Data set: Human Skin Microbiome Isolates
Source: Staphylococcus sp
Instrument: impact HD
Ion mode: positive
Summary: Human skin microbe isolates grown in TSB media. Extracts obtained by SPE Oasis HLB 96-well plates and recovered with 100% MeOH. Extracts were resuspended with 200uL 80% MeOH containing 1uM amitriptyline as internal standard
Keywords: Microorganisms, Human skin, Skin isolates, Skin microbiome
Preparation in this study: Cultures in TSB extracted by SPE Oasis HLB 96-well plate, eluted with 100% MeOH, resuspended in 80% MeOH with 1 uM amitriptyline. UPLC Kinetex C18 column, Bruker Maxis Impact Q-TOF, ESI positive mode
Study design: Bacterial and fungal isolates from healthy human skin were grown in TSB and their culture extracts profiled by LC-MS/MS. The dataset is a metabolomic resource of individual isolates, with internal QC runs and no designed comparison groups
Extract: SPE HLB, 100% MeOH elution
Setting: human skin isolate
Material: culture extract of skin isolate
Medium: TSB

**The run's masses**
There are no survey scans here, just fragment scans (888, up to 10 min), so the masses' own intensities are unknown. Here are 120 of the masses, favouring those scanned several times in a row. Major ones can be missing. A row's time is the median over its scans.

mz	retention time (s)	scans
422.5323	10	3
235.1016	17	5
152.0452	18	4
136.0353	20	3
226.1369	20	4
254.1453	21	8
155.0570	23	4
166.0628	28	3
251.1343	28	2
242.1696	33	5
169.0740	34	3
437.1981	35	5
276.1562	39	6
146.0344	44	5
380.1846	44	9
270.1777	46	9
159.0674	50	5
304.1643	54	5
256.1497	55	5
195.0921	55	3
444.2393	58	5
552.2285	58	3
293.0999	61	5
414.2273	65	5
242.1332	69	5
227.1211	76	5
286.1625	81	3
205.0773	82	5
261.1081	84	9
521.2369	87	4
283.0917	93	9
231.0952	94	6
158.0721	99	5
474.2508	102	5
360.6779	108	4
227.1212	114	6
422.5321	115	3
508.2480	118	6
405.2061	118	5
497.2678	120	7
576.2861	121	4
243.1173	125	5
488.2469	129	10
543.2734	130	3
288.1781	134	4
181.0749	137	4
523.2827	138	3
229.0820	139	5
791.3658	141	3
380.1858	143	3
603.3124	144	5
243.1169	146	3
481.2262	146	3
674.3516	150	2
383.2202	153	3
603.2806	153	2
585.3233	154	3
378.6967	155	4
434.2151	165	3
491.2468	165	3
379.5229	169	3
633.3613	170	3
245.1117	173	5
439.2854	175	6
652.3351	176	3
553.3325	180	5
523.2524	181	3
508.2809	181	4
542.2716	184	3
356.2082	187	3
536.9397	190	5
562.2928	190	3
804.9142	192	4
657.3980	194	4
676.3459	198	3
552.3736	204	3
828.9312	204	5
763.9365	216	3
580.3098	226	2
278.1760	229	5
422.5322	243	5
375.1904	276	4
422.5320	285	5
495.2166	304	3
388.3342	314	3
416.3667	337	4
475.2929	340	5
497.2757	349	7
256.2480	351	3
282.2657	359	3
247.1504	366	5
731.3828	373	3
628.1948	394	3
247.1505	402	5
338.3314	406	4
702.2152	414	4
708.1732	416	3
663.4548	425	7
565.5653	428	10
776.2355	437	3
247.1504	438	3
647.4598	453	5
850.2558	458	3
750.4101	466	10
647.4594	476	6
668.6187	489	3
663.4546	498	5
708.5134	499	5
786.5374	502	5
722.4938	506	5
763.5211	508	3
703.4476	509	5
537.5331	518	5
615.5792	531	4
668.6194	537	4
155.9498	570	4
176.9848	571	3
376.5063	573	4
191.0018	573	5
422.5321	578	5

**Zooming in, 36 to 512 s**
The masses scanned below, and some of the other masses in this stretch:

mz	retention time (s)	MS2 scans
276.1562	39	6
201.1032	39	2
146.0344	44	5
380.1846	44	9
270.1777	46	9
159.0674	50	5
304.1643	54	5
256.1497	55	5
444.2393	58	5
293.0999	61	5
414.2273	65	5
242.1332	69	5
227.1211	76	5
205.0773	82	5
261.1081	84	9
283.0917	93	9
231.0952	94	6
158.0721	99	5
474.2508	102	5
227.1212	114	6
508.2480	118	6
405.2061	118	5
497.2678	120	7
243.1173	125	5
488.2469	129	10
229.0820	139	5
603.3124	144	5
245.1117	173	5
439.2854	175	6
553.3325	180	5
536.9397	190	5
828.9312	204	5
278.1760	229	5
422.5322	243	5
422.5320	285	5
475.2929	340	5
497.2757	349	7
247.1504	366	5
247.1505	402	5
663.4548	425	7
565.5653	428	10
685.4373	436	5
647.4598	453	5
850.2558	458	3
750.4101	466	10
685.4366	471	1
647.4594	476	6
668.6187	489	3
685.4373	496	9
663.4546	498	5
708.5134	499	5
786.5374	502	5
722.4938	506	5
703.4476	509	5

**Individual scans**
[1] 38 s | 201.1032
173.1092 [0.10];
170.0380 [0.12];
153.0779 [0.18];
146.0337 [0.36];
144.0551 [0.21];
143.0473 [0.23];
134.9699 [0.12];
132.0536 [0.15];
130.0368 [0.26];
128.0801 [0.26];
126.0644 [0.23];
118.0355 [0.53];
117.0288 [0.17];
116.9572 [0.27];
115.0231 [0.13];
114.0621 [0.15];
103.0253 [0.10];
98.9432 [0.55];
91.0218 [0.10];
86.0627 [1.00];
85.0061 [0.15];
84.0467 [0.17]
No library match. No confident formula.

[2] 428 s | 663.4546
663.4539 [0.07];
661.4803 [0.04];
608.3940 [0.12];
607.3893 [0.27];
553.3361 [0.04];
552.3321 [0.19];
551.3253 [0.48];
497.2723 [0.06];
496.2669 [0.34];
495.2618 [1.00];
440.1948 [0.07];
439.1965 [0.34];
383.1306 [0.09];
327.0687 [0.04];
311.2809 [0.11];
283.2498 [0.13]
Composition C42H64O4P+; not identified further. This scan alone may not settle the call.

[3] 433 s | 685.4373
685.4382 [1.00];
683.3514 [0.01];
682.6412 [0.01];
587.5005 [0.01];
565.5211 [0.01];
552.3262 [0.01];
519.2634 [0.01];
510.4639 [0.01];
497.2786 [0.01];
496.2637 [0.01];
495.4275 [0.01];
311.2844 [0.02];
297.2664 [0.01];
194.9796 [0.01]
Best ion formula, uncertain: C37H67O7P2+. This scan alone may not settle the call.

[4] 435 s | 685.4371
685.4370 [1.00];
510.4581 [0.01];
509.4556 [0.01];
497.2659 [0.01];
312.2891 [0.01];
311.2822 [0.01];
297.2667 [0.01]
Best ion formula, uncertain: C37H67O7P2+. This scan alone may not settle the call.

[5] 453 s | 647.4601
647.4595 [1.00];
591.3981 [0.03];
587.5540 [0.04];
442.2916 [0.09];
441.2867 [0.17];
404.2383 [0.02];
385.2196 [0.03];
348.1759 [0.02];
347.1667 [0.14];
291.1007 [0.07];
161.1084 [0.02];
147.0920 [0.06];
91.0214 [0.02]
Composition C42H64O3P+; not identified further. This scan alone may not settle the call.

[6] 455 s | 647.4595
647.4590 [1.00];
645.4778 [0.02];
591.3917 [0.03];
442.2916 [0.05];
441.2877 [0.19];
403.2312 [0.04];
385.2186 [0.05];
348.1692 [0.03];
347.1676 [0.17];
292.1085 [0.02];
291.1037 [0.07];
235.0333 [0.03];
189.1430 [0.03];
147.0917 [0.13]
Composition C42H64O3P+; not identified further. This scan alone may not settle the call.

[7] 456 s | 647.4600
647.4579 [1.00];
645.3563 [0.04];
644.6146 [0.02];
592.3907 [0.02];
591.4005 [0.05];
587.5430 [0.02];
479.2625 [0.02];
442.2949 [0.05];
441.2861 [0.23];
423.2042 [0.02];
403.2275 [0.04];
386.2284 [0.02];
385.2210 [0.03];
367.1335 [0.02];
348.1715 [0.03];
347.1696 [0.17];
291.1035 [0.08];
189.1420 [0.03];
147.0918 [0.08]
Composition C42H64O3P+; not identified further. This scan alone may not settle the call.

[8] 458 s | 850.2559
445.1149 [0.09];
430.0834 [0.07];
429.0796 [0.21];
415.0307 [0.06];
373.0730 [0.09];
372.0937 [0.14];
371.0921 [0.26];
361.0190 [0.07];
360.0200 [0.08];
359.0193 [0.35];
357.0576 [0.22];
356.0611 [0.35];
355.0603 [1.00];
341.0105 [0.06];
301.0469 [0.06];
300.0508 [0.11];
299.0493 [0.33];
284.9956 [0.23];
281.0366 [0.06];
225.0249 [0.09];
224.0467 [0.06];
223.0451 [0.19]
Best ion formula, uncertain: C42H44NO18+. Another ion of the same compound would help confirm this.
Annotated peaks:
415.0307 C19H11O11+
371.0921 C23H15O5+
361.0190 C16H9O10+
284.9956 C6H7NO12+•
225.0249 C6H9O9+
223.0451 C7H11O8+

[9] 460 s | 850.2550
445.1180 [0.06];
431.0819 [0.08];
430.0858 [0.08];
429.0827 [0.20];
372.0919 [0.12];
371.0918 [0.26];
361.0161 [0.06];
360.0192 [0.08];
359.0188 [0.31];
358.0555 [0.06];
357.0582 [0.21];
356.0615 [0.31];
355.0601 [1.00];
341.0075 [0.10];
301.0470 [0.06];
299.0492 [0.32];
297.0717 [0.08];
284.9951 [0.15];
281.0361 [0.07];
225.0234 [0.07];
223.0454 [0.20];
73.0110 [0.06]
Best ion formula, uncertain: C42H44NO18+. Another ion of the same compound would help confirm this.
Annotated peaks:
445.1180 C15H25O15+
431.0819 C17H19O13+
429.0827 C21H17O10+
372.0919 C15H18NO10+
371.0918 C23H15O5+
358.0555 C17H12NO8+
225.0234 C6H9O9+
223.0454 C7H11O8+

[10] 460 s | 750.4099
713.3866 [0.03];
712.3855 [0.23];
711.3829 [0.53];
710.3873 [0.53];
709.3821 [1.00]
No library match. Ranked ion formulas (unconfirmed): C34H67NNaO11P2+ 0.12.

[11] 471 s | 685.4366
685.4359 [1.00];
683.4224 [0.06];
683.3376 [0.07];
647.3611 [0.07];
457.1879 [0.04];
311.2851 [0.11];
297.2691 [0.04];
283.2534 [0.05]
Composition C42H63NaO4P+; not identified further. Another ion of the same compound would help confirm this.

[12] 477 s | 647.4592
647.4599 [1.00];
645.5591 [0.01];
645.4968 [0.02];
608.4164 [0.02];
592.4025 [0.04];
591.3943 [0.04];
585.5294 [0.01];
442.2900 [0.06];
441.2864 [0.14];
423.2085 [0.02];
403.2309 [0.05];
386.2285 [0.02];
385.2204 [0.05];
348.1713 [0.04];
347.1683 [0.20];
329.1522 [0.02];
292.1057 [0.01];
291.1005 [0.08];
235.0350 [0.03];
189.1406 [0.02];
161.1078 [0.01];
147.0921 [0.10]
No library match. No confident formula. Mass differences fit C4H8 to 591.3943. Fragments with one fitting formula: 161.1078 C10H13N2+, 147.0921 C9H11N2+.

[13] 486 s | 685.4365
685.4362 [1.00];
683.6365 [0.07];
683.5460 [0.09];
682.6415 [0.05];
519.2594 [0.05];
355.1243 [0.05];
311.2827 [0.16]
Best ion formula, uncertain: C42H63NaO4P+. Another ion of the same compound would help confirm this.

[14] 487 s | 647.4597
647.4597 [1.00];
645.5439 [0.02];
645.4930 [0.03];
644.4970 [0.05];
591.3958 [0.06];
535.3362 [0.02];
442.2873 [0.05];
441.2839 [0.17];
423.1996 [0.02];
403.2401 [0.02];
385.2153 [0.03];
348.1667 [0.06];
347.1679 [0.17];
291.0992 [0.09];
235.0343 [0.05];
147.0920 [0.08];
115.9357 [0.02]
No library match. No confident formula. Mass differences fit C4H8 to 591.3958. Fragments with one fitting formula: 147.0920 C9H11N2+.

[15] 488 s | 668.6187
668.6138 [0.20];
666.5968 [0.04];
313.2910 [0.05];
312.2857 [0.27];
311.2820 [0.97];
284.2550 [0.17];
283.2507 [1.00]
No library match. Ranked ion formulas (unconfirmed): C41H82NO5+ 0.10.

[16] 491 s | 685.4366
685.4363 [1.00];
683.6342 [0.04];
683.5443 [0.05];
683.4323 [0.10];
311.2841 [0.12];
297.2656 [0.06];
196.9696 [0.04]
Composition C42H63NaO4P+; not identified further. Another ion of the same compound would help confirm this.

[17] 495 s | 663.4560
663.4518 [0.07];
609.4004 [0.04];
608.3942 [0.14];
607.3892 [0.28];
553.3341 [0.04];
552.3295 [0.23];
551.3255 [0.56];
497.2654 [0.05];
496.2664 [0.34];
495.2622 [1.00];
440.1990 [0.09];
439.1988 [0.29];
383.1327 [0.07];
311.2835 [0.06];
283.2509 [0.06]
Composition C42H64O4P+; not identified further. This scan alone may not settle the call.

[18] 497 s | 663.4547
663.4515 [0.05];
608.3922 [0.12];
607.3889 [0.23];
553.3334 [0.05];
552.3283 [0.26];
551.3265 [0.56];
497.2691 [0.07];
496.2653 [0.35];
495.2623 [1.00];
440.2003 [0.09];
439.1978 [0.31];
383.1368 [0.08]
Composition C42H64O4P+; not identified further. This scan alone may not settle the call.

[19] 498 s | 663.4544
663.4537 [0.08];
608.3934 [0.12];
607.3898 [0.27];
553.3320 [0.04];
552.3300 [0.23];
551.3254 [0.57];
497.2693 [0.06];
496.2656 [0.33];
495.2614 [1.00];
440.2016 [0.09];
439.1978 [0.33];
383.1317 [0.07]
Composition C42H64O4P+; not identified further. This scan alone may not settle the call.

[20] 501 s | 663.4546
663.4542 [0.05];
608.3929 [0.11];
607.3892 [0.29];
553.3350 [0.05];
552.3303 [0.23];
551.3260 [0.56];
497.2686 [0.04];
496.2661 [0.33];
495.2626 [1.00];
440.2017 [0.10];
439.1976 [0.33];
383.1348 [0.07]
Composition C42H64O4P+; not identified further. This scan alone may not settle the call.

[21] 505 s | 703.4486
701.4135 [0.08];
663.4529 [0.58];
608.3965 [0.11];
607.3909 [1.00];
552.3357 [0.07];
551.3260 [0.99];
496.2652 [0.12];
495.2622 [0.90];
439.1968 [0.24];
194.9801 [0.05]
Best ion formula, uncertain: C42H65NaO5P+.
Annotated peaks:
607.3909 C38H56O4P+ (C4H9NaO lost)
551.3260 C32H49NaO4P+
495.2622 C28H41NaO4P+

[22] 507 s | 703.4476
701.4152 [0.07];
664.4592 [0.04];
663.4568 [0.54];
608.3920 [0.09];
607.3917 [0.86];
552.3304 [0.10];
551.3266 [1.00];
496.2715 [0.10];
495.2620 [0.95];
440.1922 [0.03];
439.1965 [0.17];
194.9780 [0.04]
Best ion formula, uncertain: C42H65NaO5P+.
Annotated peaks:
607.3917 C38H56O4P+ (C4H9NaO lost)
495.2620 C28H41NaO4P+

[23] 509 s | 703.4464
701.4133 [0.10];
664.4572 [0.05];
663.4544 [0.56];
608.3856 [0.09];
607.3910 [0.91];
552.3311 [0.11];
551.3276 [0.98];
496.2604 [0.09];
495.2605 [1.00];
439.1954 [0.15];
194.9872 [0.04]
Best ion formula, uncertain: C42H65NaO5P+.
Annotated peaks:
663.4544 C42H64O4P+ (HNaO lost)
607.3910 C38H56O4P+ (C4H9NaO lost)

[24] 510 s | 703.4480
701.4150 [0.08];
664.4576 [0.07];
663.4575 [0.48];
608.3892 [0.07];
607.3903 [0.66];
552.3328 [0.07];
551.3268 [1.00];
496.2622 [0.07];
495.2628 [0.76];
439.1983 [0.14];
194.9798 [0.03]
Best ion formula, uncertain: C42H65NaO5P+.
Annotated peaks:
495.2628 C28H41NaO4P+

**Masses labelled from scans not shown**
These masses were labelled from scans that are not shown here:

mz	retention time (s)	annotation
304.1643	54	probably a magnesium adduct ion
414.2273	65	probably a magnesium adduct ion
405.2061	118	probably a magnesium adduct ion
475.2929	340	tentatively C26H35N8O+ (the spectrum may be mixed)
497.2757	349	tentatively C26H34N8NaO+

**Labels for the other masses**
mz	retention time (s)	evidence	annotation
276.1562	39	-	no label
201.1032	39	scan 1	no label
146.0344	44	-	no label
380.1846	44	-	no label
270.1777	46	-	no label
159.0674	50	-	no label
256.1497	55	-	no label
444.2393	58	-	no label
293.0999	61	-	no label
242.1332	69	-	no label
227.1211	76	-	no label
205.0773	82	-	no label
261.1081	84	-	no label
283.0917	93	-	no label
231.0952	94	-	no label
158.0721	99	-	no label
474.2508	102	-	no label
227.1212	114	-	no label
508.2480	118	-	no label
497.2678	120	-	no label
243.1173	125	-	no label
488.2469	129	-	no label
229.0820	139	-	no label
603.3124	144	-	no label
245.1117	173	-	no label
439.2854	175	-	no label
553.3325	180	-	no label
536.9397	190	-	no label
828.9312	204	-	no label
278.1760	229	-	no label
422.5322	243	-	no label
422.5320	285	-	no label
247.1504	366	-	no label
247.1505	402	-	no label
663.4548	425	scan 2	probably C42H64O4P+
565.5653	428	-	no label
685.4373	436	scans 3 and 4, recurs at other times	tentatively C37H67O7P2+ (perhaps background, or a peak's tail)
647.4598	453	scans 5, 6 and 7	probably C42H64O3P+
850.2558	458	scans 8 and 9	tentatively C42H44NO18+
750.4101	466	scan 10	no label
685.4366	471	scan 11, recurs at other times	probably C42H63NaO4P+ (perhaps background, or a peak's tail)
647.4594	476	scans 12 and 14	no label
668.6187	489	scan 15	no label
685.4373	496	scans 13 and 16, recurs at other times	tentatively C42H63NaO4P+ (perhaps background, or a peak's tail)
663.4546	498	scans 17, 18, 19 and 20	probably C42H64O4P+
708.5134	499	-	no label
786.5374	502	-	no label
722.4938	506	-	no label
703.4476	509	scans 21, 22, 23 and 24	tentatively C42H65NaO5P+